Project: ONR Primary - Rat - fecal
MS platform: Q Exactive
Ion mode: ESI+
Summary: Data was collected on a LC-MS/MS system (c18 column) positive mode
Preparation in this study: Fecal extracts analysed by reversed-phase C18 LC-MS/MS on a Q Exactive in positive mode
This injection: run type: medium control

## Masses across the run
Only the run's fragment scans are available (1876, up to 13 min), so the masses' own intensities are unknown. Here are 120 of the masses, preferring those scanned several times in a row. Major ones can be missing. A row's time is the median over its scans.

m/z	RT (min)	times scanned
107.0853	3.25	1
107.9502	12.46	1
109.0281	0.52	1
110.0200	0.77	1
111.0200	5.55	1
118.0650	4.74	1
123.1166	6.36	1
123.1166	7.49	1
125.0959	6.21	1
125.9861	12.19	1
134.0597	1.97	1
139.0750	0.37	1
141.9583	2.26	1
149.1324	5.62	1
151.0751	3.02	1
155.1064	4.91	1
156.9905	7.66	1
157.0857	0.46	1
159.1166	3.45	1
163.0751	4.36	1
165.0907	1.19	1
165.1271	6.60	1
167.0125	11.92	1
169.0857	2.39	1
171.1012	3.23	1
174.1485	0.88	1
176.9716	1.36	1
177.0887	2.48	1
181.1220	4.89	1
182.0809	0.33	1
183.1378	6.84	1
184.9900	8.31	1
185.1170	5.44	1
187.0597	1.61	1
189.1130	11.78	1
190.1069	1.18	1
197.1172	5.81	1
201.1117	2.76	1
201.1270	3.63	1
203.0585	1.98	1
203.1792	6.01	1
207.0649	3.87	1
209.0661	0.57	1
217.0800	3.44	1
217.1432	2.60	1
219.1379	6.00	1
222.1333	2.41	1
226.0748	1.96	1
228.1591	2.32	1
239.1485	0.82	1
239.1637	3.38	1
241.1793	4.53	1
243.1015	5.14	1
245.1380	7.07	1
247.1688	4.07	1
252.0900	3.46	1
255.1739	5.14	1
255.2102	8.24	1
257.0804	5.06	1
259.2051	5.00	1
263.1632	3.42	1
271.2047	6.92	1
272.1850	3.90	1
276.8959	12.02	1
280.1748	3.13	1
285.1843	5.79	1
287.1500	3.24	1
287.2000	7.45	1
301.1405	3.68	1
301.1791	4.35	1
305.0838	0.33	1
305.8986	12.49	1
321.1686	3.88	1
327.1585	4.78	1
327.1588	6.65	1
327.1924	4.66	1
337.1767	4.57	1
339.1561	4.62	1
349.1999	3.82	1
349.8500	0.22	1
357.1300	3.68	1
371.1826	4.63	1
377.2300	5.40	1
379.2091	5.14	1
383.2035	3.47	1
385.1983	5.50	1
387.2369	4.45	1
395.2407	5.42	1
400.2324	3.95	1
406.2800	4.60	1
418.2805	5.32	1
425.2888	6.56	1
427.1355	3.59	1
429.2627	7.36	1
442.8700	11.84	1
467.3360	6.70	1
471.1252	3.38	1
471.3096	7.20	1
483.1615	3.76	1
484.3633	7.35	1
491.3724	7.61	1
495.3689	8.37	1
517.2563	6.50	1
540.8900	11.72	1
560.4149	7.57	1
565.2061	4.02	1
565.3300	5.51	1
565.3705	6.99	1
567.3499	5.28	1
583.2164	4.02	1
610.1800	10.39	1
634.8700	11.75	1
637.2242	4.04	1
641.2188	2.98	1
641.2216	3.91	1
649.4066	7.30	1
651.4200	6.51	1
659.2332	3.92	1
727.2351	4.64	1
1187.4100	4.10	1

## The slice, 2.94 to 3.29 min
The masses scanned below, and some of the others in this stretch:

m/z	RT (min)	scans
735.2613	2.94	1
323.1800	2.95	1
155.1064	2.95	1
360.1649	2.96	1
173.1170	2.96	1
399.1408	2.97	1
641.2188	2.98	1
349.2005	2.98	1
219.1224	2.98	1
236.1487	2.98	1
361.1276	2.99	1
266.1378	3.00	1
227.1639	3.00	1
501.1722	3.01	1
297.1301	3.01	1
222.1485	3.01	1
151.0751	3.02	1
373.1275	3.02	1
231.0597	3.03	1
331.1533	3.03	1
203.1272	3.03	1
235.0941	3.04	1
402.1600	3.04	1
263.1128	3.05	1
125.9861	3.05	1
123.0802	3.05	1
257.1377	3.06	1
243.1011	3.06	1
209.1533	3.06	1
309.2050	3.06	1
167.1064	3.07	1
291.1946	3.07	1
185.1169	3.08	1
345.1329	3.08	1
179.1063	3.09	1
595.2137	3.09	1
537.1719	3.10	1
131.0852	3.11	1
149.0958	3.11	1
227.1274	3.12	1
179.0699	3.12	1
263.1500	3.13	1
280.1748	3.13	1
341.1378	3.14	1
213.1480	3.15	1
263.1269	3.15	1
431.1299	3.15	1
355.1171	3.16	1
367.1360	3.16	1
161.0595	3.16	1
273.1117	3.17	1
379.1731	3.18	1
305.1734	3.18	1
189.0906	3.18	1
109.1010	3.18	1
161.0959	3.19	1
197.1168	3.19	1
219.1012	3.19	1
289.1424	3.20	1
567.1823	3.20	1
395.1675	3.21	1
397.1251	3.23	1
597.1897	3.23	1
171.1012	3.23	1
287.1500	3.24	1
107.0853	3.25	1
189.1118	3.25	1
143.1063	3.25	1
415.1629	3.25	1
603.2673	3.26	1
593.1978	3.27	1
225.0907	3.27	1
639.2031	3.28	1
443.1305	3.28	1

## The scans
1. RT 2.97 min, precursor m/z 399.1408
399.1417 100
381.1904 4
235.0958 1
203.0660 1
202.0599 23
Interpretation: Tentative composition C20H24NaO7+. (p = 0.84).
Annotated peaks:
399.1417: C20H24NaO7+ (precursor)
202.0599: C10H11NaO3+•
Chance of each structure for C20H24O7 [M+Na]+:
COc1cc(C(O)C(CO)Oc2ccc(CC=CO)cc2OC)ccc1O 9%
COc1cc(C(O)C(CO)Oc2ccc(C=CCO)cc2OC)ccc1O 6%
CC=Cc1cc(O)c(OC(C)C(O)c2cc(O)c(O)c(OC)c2)c(OC)c1 (in silico) 5%
COc1cc(C=CCO)ccc1OC(C)C(O)c1cc(O)c(O)c(OC)c1 (in silico) 3%
not listed 77%

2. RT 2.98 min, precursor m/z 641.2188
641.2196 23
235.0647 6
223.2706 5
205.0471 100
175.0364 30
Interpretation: Tentative composition C31H38NaO13+. This scan alone may not settle the call. (p = 0.80).
Annotated peaks:
641.2196: C31H38NaO13+ (precursor)
205.0471: C9H10NaO4+
175.0364: C8H8NaO3+

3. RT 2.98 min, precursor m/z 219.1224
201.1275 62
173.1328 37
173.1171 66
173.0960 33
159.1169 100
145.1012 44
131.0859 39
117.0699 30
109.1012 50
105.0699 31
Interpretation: Tentative composition C10H19O5+. This scan alone may not settle the call.

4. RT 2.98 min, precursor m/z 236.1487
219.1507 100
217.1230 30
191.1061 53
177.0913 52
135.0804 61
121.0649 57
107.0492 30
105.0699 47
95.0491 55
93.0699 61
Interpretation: Tentative composition C10H22NO5+. (p = 0.68).
Annotated peaks:
135.0804: C9H11O+
121.0649: C8H9O+
107.0492: C7H7O+
105.0699: C8H9+
95.0491: C6H7O+
93.0699: C7H9+

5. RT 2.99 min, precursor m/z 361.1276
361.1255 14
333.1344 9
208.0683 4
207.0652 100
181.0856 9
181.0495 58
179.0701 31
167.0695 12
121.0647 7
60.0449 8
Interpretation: Ion formula C19H21O7+; adduct and structure open. (p = 1.00).
Annotated peaks:
361.1255: C19H21O7+ (precursor)
207.0652: C11H11O4+
181.0856: C10H13O3+
181.0495: C9H9O4+
179.0701: C10H11O3+
167.0695: C9H11O3+
121.0647: C8H9O+

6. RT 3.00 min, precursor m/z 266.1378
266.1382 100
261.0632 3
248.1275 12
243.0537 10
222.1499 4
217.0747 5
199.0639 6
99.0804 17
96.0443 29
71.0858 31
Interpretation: Tentative composition C14H20NO4+. This scan alone may not settle the call. (p = 0.75).
Annotated peaks:
266.1382: C14H20NO4+ (precursor)
248.1275: C14H18NO3+ (H2O lost)
99.0804: C6H11O+
96.0443: C5H6NO+
71.0858: C5H11+

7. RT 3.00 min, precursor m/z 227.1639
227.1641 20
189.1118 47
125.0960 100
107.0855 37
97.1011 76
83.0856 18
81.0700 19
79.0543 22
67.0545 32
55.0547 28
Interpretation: Ion formula C13H23O3+; adduct and structure open. (p = 1.00).
Annotated peaks:
227.1641: C13H23O3+ (precursor)
125.0960: C8H13O+
107.0855: C8H11+
97.1011: C7H13+
83.0856: C6H11+
81.0700: C6H9+
79.0543: C6H7+
67.0545: C5H7+
55.0547: C4H7+

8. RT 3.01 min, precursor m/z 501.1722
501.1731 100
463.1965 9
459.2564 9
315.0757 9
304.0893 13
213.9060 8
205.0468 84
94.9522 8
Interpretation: Tentative composition C24H30NaO10+. (p = 0.51).
Annotated peaks:
501.1731: C24H30NaO10+ (precursor)
205.0468: C9H10NaO4+

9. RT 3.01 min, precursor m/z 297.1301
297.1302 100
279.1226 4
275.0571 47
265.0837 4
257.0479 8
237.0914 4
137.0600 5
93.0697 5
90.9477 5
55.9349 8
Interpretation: Fragments with one fitting formula: 93.0697 C7H9+. No formula scored well. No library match.

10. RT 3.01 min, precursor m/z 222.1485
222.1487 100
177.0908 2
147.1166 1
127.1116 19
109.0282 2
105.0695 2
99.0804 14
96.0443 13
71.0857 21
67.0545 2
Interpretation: Ion formula C13H20NO2+; adduct and structure open. (p = 0.99).
Annotated peaks:
222.1487: C13H20NO2+ (precursor)
177.0908: C11H13O2+ (C2H7N lost)
147.1166: C11H15+ (C2H5NO2 lost)
127.1116: C8H15O+ (C5H5NO lost)
109.0282: C6H5O2+
105.0695: C8H9+
99.0804: C6H11O+
96.0443: C5H6NO+
71.0857: C5H11+
67.0545: C5H7+

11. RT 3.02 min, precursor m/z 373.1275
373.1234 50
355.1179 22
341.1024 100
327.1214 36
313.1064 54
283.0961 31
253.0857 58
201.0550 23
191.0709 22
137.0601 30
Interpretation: Ion formula C20H21O7+; adduct and structure open. (p = 0.99).
Annotated peaks:
355.1179: C20H19O6+ (H2O lost)
341.1024: C19H17O6+ (CH4O lost)
313.1064: C18H17O5+ (C2H4O2 lost)
283.0961: C17H15O4+ (C3H6O3 lost)
253.0857: C16H13O3+
201.0550: C12H9O3+
191.0709: C11H11O3+
137.0601: C8H9O2+

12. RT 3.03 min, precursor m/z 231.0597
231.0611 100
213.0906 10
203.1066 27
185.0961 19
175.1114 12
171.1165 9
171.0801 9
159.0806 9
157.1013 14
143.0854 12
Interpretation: Fragments with one fitting formula: 143.0854 C11H11+. No formula scored well. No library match.

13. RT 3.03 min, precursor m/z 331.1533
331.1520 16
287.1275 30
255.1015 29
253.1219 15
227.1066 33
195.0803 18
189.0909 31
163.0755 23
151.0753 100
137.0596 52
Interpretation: Ion formula C19H23O5+; adduct and structure open. (p = 1.00).
Annotated peaks:
331.1520: C19H23O5+ (precursor)
287.1275: C17H19O4+ (C2H4O lost)
255.1015: C16H15O3+ (C3H8O2 lost)
253.1219: C17H17O2+ (C2H6O3 lost)
227.1066: C15H15O2+
195.0803: C14H11O+
189.0909: C12H13O2+
163.0755: C10H11O2+
151.0753: C9H11O2+
137.0596: C8H9O2+

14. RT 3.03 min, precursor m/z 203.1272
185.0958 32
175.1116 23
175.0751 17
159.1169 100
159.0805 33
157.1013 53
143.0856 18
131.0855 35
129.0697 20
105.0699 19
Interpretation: Ion formula C10H19O4+; adduct and structure open. Another ion of the same compound would help confirm this. Much of the strong signal is not assigned to this ion.

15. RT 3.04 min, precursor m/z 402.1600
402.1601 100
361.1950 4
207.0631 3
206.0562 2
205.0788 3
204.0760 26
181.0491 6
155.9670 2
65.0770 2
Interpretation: Tentative composition C20H26NaO7+. What was isolated is the M+1 isotope of that ion. (p = 0.52)

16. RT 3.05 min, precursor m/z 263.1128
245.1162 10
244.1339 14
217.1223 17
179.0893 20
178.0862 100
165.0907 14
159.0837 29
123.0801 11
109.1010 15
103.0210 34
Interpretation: Fragments with one fitting formula: 123.0801 C8H11O+. No formula scored well. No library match.

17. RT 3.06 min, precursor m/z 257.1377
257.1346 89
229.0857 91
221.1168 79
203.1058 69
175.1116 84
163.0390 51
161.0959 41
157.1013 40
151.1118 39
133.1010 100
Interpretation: Neutral losses: 2 H2O to 221.1168, 3 H2O to 203.1058. Fragments with one fitting formula: 157.1013 C12H13+, 151.1118 C10H15O+, 133.1010 C10H13+. No formula scored well. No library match.

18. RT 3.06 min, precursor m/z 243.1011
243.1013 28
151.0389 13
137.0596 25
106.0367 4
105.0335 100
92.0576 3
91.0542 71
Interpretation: Ion formula C15H15O3+; adduct and structure open. (p = 1.00).
Annotated peaks:
243.1013: C15H15O3+ (precursor)
151.0389: C8H7O3+ (C7H8 lost)
137.0596: C8H9O2+
105.0335: C7H5O+
91.0542: C7H7+

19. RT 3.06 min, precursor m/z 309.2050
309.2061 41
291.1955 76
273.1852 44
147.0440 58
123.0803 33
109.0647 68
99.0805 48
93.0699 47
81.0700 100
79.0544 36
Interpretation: Ion formula C18H29O4+; adduct and structure open. (p = 1.00).
Annotated peaks:
309.2061: C18H29O4+ (precursor)
291.1955: C18H27O3+ (H2O lost)
273.1852: C18H25O2+ (2 H2O lost)
147.0440: C9H7O2+
123.0803: C8H11O+
109.0647: C7H9O+
99.0805: C6H11O+
93.0699: C7H9+
81.0700: C6H9+
79.0544: C6H7+

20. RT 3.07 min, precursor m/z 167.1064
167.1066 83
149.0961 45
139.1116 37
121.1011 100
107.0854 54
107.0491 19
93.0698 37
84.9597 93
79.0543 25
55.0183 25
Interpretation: Ion formula C10H15O2+; adduct and structure open. (p = 1.00).
Annotated peaks:
167.1066: C10H15O2+ (precursor)
149.0961: C10H13O+ (H2O lost)
139.1116: C9H15O+ (CO lost)
121.1011: C9H13+ (CH2O2 lost)
107.0854: C8H11+ (C2H4O2 lost)
107.0491: C7H7O+ (C3H8O lost)
93.0698: C7H9+ (C3H6O2 lost)
79.0543: C6H7+ (C4H8O2 lost)
55.0183: C3H3O+

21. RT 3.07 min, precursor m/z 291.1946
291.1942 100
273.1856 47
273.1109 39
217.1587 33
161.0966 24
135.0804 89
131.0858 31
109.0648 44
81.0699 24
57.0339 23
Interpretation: Ion formula C18H27O3+; adduct and structure open. (p = 1.00).
Annotated peaks:
291.1942: C18H27O3+ (precursor)
273.1856: C18H25O2+ (H2O lost)
217.1587: C15H21O+ (C3H6O2 lost)
161.0966: C11H13O+
135.0804: C9H11O+
131.0858: C10H11+
109.0648: C7H9O+
81.0699: C6H9+
57.0339: C3H5O+

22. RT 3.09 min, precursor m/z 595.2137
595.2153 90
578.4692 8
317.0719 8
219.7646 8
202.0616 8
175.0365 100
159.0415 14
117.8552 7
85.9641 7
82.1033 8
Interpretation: Ion C30H36NaO11+, likely [M+Na]+ of C30H36O11; structure open. This scan alone may not settle the call. (p = 0.91).
Annotated peaks:
595.2153: C30H36NaO11+ (precursor)
175.0365: C8H8NaO3+
159.0415: C8H8NaO2+
Chance of each structure for C30H36O11 [M+Na]+:
COc1cc(C(O)C(CO)Oc2ccc(C(O)C(CO)Oc3ccc(C=CCO)cc3OC)cc2OC)ccc1O (in silico) 12%
COc1cc(C(O)C(CO)Oc2c(OC)cc(C3Oc4c(O)cc(CCCO)cc4C3CO)cc2OC)ccc1O (in silico) 6%
COc1cc(C(O)C(CO)Oc2ccc(C3OC(c4ccc(O)c(OC)c4)C(CO)C3CO)cc2OC)ccc1O 3%
COc1ccc(C(O)C(CO)Oc2c(OC)cc(C3Oc4c(O)cc(CCCO)cc4C3CO)cc2OC)cc1O 3%
not listed 76%

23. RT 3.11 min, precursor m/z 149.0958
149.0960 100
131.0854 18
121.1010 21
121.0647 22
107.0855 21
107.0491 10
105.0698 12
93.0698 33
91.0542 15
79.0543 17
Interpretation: Ion formula C10H13O+; adduct and structure open. (p = 1.00).
Annotated peaks:
149.0960: C10H13O+ (precursor)
131.0854: C10H11+ (H2O lost)
121.1010: C9H13+ (CO lost)
121.0647: C8H9O+ (C2H4 lost)
107.0855: C8H11+ (C2H2O lost)
107.0491: C7H7O+ (C3H6 lost)
105.0698: C8H9+ (C2H4O lost)
93.0698: C7H9+ (C3H4O lost)
91.0542: C7H7+ (C3H6O lost)
79.0543: C6H7+ (C4H6O lost)
Chance of each structure for C10H14O2 [M+H-H2O]+:
4-cyclohexa-1,5-dien-1-ylbutanoic acid, O=C(O)CCCC1=CCCC=C1 4%
not listed 96%

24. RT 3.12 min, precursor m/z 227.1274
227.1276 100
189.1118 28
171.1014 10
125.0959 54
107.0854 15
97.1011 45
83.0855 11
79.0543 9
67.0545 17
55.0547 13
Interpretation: Ion formula C12H19O4+; adduct and structure open. (p = 1.00).
Annotated peaks:
227.1276: C12H19O4+ (precursor)
189.1118: C9H17O4+ (C3H2 lost)
171.1014: C9H15O3+ (C3H4O lost)
125.0959: C8H13O+
107.0854: C8H11+
97.1011: C7H13+
83.0855: C6H11+
79.0543: C6H7+
67.0545: C5H7+
55.0547: C4H7+

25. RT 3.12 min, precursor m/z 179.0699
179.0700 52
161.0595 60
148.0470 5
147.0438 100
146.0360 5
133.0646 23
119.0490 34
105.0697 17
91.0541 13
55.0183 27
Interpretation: Putatively Coniferyl aldehyde (C10H10O3, [M+H]+): COc1cc(C=CC=O)ccc1O. Belongs to Benzenoids / Phenols.
Annotated peaks:
179.0700: C10H11O3+ (precursor)
161.0595: C10H9O2+ (H2O lost)
147.0438: C9H7O2+ coumaroyl acylium
133.0646: C9H9O+ (CH2O2 lost)
119.0490: C8H7O+ (C2H4O2 lost)
105.0697: C8H9+ (C2H2O3 lost)
91.0541: C7H7+ benzyl/tropylium
55.0183: C3H3O+

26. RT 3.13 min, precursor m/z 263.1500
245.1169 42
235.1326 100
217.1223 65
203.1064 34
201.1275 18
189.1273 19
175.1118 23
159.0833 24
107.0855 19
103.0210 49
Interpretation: Fragments with one fitting formula: 107.0855 C8H11+. No formula scored well. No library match.

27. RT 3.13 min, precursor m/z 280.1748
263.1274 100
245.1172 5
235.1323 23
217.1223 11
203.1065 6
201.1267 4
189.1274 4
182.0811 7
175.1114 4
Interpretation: Tentative composition C12H26NO6+. This spectrum alone may not be enough to confirm it. Much of the strong signal is not assigned to this ion.

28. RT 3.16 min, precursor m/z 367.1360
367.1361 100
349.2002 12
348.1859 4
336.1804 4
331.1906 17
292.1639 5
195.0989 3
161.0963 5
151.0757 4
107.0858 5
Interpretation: Fragments with one fitting formula: 151.0757 C9H11O2+, 107.0858 C8H11+. No formula scored well. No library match.

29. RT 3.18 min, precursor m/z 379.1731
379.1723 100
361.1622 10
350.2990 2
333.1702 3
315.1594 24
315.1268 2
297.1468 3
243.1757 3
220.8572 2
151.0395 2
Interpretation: Neutral losses: H2O to 361.1622. No formula scored well. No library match.

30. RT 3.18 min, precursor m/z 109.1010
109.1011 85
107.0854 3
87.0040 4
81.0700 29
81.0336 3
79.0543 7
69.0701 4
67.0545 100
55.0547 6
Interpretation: Ion formula C8H13+; adduct and structure open. (p = 1.00).
Annotated peaks:
109.1011: C8H13+ (precursor)
81.0700: C6H9+ (C2H4 lost)
79.0543: C6H7+ (C2H6 lost)
67.0545: C5H7+ (C3H6 lost)
55.0547: C4H7+ (C4H6 lost)

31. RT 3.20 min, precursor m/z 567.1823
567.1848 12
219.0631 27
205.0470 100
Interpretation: Tentative composition C28H32NaO11+. Another ion of the same compound would help confirm this. (p = 0.80).
Annotated peaks:
567.1848: C28H32NaO11+ (precursor)
219.0631: C10H12NaO4+
205.0470: C9H10NaO4+

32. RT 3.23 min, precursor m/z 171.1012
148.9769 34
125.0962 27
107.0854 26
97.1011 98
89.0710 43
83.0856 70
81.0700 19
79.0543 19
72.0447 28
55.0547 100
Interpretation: Ion formula C9H15O3+; adduct and structure open. (p = 1.00). Class: Lactones.
Annotated peaks:
125.0962: C8H13O+ (CH2O2 lost)
107.0854: C8H11+ (CH2O2 + H2O lost)
97.1011: C7H13+ (C2H2O3 lost)
83.0856: C6H11+ (C3H4O3 lost)
81.0700: C6H9+ (C3H6O3 lost)
79.0543: C6H7+ (C3H8O3 lost)
55.0547: C4H7+

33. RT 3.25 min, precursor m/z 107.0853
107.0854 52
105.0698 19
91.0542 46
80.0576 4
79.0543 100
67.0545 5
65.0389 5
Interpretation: Ion formula C8H11+; adduct and structure open. (p = 1.00).
Annotated peaks:
107.0854: C8H11+ (precursor)
91.0542: C7H7+ (CH4 lost)
79.0543: C6H7+ (C2H4 lost)
67.0545: C5H7+ (C3H4 lost)
65.0389: C5H5+ (C3H6 lost)

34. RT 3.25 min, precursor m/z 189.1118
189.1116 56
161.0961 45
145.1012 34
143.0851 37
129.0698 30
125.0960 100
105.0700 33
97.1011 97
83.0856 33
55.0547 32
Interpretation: Ion formula C9H17O4+; adduct and structure open. (p = 1.00).
Annotated peaks:
189.1116: C9H17O4+ (precursor)
125.0960: C8H13O+ (CH2O2 + H2O lost)
105.0700: C8H9+
97.1011: C7H13+ (C2H4O4 lost)
83.0856: C6H11+
55.0547: C4H7+

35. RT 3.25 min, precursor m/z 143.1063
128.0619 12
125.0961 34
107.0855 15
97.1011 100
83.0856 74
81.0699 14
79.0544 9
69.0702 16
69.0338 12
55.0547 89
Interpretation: Ion C8H15O2+, likely [M+H]+ of C8H14O2; structure open. (p = 0.94).
Annotated peaks:
125.0961: C8H13O+ (H2O lost)
107.0855: C8H11+ (2 H2O lost)
97.1011: C7H13+ (CH2O2 lost)
83.0856: C6H11+ (C2H4O2 lost)
81.0699: C6H9+ (C2H6O2 lost)
79.0544: C6H7+
69.0702: C5H9+ (C3H6O2 lost)
69.0338: C4H5O+ (C4H10O lost)
55.0547: C4H7+ (C4H8O2 lost)
Chance of each structure for C8H14O2 [M+H]+:
CCCC1CCCC(=O)O1 26%
gamma-Octanolactone, CCCCC1CCC(=O)O1 13%
6,6-dimethyloxepan-2-one, CC1(C)CCCC(=O)OC1 3%
not listed 58%

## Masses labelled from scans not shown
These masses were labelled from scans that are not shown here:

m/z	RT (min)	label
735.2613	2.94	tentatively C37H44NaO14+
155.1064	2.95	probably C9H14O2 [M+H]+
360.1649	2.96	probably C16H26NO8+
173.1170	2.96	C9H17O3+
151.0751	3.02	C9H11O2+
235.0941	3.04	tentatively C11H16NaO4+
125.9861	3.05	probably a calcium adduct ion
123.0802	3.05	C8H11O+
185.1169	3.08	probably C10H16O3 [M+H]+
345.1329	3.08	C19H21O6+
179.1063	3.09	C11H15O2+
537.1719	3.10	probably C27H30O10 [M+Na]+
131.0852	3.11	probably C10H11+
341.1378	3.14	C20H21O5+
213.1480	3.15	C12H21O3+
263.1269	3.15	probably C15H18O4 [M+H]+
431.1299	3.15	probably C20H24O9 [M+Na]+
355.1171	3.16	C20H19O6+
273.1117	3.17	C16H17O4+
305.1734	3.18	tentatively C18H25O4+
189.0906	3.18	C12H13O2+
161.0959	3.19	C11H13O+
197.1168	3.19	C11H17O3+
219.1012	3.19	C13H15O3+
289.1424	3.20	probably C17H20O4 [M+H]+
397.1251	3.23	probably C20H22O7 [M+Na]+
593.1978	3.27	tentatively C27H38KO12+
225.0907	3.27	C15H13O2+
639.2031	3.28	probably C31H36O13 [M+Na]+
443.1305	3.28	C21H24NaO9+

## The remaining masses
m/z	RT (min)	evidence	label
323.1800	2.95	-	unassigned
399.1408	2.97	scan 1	tentatively C20H24NaO7+
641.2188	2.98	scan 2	tentatively C31H38NaO13+
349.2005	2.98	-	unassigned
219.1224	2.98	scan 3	tentatively C10H19O5+
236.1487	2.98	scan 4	tentatively C10H22NO5+
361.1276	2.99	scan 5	C19H21O7+
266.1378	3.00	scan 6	tentatively C14H20NO4+
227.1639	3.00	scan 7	C13H23O3+
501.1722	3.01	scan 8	tentatively C24H30NaO10+
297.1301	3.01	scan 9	unassigned
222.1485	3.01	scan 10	C13H20NO2+
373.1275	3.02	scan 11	C20H21O7+
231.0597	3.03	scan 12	unassigned
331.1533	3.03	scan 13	C19H23O5+
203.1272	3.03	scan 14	probably C10H19O4+ (the spectrum may be mixed)
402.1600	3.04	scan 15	perhaps an isotope peak of C20H26NaO7+
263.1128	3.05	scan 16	unassigned
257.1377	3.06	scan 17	unassigned
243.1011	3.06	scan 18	C15H15O3+
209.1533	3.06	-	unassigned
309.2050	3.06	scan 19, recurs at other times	C18H29O4+ (perhaps background, or a peak's tail)
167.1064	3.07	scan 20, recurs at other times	C10H15O2+ (perhaps background, or a peak's tail)
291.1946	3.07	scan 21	C18H27O3+
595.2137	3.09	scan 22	probably C30H36O11 [M+Na]+
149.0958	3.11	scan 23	C10H13O+
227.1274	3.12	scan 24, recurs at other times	C12H19O4+ (perhaps background, or a peak's tail)
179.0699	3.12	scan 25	putatively Coniferyl aldehyde, C10H10O3 [M+H]+
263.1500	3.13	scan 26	unassigned
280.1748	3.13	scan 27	tentatively C12H26NO6+ (the spectrum may be mixed)
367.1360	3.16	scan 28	unassigned
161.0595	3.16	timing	probably [M+H-H2O]+ of the molecule that gives 179.0699 (putatively Coniferyl aldehyde)
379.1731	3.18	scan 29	unassigned
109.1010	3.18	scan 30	C8H13+
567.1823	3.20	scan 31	tentatively C28H32NaO11+
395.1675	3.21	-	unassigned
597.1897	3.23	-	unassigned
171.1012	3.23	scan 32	C9H15O3+
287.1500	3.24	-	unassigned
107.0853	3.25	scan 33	C8H11+
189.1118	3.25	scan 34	C9H17O4+
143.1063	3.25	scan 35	probably C8H14O2 [M+H]+
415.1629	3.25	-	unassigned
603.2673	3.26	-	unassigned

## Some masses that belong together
- At 3.12 min, 2 masses probably come from one molecule, putatively Coniferyl aldehyde (C10H10O3): 179.0699 [M+H]+ and 161.0595 [M+H-H2O]+.